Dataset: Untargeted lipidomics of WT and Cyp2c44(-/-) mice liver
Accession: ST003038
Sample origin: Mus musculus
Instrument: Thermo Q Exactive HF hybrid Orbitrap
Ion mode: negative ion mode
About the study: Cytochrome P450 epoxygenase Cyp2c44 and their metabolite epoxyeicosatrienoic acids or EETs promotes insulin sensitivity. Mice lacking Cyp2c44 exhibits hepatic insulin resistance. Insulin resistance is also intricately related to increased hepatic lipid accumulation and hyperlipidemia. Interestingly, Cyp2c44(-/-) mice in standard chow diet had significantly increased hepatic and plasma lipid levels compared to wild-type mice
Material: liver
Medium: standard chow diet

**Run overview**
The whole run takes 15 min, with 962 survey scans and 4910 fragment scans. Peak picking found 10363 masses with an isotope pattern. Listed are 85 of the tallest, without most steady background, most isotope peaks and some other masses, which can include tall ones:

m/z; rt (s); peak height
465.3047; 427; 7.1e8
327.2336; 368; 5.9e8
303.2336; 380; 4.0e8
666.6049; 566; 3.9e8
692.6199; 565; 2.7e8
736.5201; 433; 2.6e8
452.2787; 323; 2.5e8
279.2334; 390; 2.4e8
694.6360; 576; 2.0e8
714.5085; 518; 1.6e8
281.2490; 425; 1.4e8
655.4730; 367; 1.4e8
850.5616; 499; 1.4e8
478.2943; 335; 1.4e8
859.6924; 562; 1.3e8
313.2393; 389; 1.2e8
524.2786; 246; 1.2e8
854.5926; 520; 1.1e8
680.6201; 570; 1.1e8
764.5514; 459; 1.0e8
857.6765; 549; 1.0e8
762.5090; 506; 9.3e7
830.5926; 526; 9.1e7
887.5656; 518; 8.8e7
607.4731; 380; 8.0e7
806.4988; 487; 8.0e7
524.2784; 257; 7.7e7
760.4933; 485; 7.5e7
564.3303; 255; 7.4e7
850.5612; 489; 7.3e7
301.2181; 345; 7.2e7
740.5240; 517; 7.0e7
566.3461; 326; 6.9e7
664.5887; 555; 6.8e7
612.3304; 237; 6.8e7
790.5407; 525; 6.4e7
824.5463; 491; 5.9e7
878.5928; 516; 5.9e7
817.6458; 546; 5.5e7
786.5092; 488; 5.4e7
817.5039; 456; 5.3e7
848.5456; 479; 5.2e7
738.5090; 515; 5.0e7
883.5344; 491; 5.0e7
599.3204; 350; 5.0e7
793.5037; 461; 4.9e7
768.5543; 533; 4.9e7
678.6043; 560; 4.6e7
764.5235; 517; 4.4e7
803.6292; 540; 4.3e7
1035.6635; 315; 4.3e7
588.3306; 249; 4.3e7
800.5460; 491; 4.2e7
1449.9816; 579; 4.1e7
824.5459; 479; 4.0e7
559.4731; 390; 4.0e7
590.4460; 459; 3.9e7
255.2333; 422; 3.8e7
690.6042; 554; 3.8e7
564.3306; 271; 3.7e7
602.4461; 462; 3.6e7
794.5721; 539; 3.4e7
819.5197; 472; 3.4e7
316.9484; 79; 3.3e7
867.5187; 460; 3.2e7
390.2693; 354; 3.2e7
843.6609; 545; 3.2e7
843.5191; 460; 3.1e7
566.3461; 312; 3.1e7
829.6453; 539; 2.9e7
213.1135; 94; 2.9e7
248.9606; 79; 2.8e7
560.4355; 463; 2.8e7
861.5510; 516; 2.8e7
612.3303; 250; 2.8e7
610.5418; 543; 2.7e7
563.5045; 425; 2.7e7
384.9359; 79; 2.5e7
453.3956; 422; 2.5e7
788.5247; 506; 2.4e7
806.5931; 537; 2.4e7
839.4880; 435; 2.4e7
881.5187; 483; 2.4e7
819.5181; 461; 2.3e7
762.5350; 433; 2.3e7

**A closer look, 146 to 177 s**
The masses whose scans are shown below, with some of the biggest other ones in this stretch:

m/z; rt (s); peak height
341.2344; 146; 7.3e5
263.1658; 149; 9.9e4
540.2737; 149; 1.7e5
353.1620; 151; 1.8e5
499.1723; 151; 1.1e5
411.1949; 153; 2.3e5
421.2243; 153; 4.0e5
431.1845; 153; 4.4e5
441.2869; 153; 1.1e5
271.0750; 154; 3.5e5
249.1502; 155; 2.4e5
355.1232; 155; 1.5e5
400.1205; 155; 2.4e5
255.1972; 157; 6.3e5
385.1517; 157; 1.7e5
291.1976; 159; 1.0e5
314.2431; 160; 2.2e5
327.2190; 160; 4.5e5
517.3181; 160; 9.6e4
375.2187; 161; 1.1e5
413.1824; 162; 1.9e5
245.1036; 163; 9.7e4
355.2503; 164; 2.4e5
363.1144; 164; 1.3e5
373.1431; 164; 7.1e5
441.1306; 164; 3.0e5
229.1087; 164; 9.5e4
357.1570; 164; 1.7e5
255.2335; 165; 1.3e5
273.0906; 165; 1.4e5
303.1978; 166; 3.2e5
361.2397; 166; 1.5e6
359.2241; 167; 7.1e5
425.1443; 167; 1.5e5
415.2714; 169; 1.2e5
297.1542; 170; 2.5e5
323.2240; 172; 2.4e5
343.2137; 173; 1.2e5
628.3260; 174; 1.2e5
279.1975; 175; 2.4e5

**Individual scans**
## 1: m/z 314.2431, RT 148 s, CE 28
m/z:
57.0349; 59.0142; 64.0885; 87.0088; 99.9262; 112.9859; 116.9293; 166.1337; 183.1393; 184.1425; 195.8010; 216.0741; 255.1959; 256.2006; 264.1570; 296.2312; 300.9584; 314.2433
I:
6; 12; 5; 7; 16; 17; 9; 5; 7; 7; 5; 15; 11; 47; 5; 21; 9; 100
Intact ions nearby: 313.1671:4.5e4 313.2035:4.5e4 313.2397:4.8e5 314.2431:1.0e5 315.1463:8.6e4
Tentative composition C18H33O4-. The selected precursor is its M+1 isotope peak.

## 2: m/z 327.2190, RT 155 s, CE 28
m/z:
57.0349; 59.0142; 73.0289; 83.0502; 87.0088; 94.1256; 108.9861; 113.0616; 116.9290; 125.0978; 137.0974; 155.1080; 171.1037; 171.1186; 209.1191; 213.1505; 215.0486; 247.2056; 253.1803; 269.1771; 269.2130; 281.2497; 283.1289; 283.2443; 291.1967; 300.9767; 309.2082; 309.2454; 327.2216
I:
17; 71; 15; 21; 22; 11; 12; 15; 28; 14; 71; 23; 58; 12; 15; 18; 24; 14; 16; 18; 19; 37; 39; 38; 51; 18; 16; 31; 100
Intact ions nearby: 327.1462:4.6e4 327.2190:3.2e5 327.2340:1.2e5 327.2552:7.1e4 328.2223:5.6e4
Precursor loses H2O to 309.2082, 2 H2O to 291.1967. Small ions: 155.1080 C9H15O2-, 137.0974 C9H13O-, 125.0978 C8H13O-, 113.0616 C6H9O2-, 87.0088 C3H3O3-, 83.0502 C5H7O-, 73.0289 C3H5O2-, 59.0142 C2H3O2-, 57.0349 C3H5O-. No confident formula. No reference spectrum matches.

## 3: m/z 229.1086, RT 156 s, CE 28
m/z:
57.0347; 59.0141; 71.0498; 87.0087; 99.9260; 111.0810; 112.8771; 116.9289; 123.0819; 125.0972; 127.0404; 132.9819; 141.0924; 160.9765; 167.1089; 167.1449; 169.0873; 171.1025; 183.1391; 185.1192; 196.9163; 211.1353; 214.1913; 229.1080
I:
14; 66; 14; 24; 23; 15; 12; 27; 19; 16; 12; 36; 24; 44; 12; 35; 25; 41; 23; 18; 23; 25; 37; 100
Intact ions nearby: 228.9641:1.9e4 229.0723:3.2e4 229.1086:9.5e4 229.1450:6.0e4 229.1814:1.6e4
Tentative composition C11H17O5-. Confidence 0.83. The spectrum may be mixed.
Assigned peaks:
- 229.1080: C11H17O5- (precursor)
- 185.1192: C10H17O3-
- 171.1025: C9H15O3-
- 169.0873: C9H13O3-
- 167.1089: C10H15O2-
- 141.0924: C8H13O2-
- 127.0404: C6H7O3-
- 125.0972: C8H13O-
- 123.0819: C8H11O-
- 111.0810: C7H11O-
- 87.0087: C3H3O3-
- 71.0498: C4H7O-
- 59.0141: C2H3O2-
- 57.0347: C3H5O-

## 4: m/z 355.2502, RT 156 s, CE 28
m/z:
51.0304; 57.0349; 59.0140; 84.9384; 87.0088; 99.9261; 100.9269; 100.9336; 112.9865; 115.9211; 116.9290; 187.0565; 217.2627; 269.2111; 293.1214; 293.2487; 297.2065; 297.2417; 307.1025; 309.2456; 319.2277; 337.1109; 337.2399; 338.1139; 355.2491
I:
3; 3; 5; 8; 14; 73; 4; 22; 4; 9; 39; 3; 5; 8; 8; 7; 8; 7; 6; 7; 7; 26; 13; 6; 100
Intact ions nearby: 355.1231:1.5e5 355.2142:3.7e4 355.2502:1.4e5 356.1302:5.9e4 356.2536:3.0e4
Small ions: 87.0088 C3H3O3-, 59.0140 C2H3O2-. No confident formula. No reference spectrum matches. The spectrum may be mixed.

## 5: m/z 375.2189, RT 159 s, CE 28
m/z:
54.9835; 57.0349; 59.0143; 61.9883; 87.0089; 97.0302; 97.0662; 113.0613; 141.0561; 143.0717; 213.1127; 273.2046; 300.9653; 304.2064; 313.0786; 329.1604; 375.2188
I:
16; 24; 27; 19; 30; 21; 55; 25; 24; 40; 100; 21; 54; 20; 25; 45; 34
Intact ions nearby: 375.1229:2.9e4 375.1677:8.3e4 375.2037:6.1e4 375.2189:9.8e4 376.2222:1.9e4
Tentative composition C22H31O5-. A better scan would help confirm this. Confidence 0.87. The spectrum may be mixed.
Assigned peaks:
- 375.2188: C22H31O5- (precursor)
- 213.1127: C11H17O4-
- 143.0717: C7H11O3-
- 141.0561: C7H9O3-
- 113.0613: C6H9O2-
- 97.0662: C6H9O-
- 97.0302: C5H5O2-
- 87.0089: C3H3O3-
- 59.0143: C2H3O2-
- 57.0349: C3H5O-

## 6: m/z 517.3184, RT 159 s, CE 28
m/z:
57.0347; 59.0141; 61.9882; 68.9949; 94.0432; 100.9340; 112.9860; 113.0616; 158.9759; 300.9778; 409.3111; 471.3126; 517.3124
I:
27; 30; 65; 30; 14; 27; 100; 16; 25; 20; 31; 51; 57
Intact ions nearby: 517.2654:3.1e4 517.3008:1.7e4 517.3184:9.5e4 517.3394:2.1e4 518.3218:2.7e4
Precursor loses CH2O2 to 471.3126. Small ions: 113.0616 C6H9O2-, 59.0141 C2H3O2-, 57.0347 C3H5O-. No confident formula. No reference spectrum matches. The spectrum may be mixed.

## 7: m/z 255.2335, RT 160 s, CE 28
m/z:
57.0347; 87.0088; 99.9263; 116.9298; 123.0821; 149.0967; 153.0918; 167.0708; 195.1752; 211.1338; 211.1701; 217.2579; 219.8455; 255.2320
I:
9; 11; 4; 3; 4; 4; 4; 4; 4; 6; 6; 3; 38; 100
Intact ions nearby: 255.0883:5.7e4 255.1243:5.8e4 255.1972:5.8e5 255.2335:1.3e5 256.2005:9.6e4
C16H31O2-; most likely C16H32O2 as [M-H]-. No structure assigned. The spectrum may be mixed.

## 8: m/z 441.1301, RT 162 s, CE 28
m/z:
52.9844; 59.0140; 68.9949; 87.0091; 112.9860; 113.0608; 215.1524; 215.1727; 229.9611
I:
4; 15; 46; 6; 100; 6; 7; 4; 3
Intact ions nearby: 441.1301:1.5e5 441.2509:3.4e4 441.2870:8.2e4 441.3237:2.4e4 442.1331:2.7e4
Small ions: 113.0608 C6H9O2-, 87.0091 C3H3O3-, 59.0140 C2H3O2-. No confident formula. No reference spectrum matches. The spectrum may be mixed.

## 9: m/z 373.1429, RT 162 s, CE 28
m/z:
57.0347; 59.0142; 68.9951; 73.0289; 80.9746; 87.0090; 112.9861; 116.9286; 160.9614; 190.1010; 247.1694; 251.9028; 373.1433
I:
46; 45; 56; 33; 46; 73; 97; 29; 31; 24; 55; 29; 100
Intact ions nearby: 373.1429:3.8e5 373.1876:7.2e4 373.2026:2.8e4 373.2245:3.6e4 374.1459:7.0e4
Small ions: 87.0090 C3H3O3-, 59.0142 C2H3O2-, 57.0347 C3H5O-. No confident formula. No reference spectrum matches.

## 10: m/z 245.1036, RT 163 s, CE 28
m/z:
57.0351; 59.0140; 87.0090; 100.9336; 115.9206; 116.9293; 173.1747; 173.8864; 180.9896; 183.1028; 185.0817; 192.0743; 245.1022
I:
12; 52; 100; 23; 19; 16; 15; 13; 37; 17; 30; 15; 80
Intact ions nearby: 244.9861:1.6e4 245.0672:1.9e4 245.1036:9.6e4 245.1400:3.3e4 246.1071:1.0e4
Precursor loses C2H4O2 to 185.0817. Small ions: 87.0090 C3H3O3-, 59.0140 C2H3O2-, 57.0351 C3H5O-. No confident formula. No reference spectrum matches.

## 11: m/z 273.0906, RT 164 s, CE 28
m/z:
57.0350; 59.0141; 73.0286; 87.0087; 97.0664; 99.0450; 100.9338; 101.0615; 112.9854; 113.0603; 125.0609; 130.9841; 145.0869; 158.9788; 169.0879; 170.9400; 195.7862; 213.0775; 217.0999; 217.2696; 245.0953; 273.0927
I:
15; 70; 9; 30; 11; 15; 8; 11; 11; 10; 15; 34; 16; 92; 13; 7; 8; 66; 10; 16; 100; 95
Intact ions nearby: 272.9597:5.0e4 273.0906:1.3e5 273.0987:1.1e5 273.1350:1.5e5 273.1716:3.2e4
Precursor loses CO to 245.0953. Small ions: 169.0879 C9H13O3-, 125.0609 C7H9O2-, 101.0615 C5H9O2-, 99.0450 C5H7O2-, 97.0664 C6H9O-, 87.0087 C3H3O3-, 59.0141 C2H3O2-, 57.0350 C3H5O-. No confident formula. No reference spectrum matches. The spectrum may be mixed.

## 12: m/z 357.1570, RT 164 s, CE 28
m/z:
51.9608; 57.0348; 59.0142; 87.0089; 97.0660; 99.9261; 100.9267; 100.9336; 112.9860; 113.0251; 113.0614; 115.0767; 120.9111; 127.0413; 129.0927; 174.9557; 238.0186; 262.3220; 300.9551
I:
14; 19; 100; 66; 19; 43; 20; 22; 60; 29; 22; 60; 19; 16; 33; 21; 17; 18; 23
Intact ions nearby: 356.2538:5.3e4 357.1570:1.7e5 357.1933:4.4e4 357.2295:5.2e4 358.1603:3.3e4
Small ions: 129.0927 C7H13O2-, 115.0767 C6H11O2-, 113.0614 C6H9O2-, 113.0251 C5H5O3-, 97.0660 C6H9O-, 87.0089 C3H3O3-, 59.0142 C2H3O2-, 57.0348 C3H5O-. Commonly read as 113.0251 (hexuronic acid or hexose fragment), though other structures fit. Tentative formulas, best first: C18H21N4O4-, score 0.38; C17H25O8-, score 0.20. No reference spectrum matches. The spectrum may be mixed.

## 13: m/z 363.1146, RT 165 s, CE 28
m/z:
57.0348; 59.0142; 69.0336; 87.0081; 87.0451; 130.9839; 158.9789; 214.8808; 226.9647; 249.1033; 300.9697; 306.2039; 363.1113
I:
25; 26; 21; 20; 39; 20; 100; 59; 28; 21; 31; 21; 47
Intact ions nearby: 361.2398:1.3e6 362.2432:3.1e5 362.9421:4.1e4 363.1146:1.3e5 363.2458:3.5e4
Small ions: 87.0451 C4H7O2-, 59.0142 C2H3O2-, 57.0348 C3H5O-. No confident formula. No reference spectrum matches. The spectrum may be mixed.

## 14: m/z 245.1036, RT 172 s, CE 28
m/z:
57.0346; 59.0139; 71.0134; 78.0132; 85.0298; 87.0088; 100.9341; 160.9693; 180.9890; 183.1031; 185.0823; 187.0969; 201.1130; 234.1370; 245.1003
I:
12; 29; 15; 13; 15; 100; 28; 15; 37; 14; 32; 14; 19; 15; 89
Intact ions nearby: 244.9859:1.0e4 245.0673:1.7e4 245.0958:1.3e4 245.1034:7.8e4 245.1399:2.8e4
Precursor loses C2H4O2 to 185.0823. Small ions: 87.0088 C3H3O3-, 85.0298 C4H5O2-, 71.0134 C3H3O2-, 59.0139 C2H3O2-, 57.0346 C3H5O-. No confident formula. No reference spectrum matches. The spectrum may be mixed.

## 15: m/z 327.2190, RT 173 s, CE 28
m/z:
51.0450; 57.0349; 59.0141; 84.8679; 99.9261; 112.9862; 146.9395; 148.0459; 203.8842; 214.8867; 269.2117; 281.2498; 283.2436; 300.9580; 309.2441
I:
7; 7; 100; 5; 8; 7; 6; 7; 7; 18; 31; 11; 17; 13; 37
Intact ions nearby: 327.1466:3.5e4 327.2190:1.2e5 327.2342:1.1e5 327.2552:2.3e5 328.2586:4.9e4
Tentative composition C18H31O5-. A better scan would help confirm this. Confidence 0.79. The spectrum may be mixed.
Assigned peaks:
- 269.2117: C16H29O3-
- 59.0141: C2H3O2-
- 57.0349: C3H5O-

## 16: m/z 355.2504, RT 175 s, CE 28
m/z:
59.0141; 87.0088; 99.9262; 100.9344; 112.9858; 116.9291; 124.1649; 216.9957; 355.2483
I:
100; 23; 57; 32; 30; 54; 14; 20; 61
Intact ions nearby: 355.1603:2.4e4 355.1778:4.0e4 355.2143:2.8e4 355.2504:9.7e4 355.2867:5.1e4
Tentative composition C20H35O5-. A better scan would help confirm this. The spectrum may be mixed.

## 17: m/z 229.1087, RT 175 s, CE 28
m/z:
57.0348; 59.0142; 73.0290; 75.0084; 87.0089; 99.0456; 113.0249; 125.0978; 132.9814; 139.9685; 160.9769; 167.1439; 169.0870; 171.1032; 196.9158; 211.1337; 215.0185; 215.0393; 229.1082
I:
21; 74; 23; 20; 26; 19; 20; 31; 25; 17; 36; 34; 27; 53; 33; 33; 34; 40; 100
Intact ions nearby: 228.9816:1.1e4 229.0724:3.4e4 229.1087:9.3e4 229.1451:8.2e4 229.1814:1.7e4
Tentative composition C11H17O5-. Confidence 0.83. The spectrum may be mixed.
Assigned peaks:
- 229.1082: C11H17O5- (precursor)
- 171.1032: C9H15O3-
- 169.0870: C9H13O3-
- 125.0978: C8H13O-
- 113.0249: C5H5O3-
- 99.0456: C5H7O2-
- 87.0089: C3H3O3-
- 75.0084: C2H3O3-
- 73.0290: C3H5O2-
- 59.0142: C2H3O2-
- 57.0348: C3H5O-

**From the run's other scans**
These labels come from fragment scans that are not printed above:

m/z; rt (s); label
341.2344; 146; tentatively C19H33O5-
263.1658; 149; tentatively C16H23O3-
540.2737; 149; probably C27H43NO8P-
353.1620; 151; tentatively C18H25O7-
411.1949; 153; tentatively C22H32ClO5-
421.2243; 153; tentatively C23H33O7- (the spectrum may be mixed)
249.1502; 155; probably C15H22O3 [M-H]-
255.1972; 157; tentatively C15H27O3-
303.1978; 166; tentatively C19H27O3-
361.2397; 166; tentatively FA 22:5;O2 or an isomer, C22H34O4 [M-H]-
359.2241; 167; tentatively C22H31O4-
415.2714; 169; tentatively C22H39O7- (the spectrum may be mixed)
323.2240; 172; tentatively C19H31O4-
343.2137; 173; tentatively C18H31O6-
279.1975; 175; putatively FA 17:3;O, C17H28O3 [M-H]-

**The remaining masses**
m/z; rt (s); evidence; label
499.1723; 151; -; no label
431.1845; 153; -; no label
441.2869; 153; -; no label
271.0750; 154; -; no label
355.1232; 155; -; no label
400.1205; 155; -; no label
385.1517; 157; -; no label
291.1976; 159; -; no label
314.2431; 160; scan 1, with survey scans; probably an isotope peak of 313.2397
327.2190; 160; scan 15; tentatively C18H31O5- (the spectrum may be mixed)
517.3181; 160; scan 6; no label
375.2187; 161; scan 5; tentatively C22H31O5- (the spectrum may be mixed)
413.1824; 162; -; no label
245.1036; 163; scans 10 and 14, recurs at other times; no label (perhaps background, or a peak's tail)
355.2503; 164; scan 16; tentatively C20H35O5- (the spectrum may be mixed)
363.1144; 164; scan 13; no label
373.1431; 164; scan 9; no label
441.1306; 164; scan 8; no label
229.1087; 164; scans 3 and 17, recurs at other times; tentatively C11H17O5- (the spectrum may be mixed) (perhaps background, or a peak's tail)
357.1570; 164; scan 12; no label
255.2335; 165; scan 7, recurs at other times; probably C16H32O2 [M-H]- (the spectrum may be mixed) (perhaps background, or a peak's tail)
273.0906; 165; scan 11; no label
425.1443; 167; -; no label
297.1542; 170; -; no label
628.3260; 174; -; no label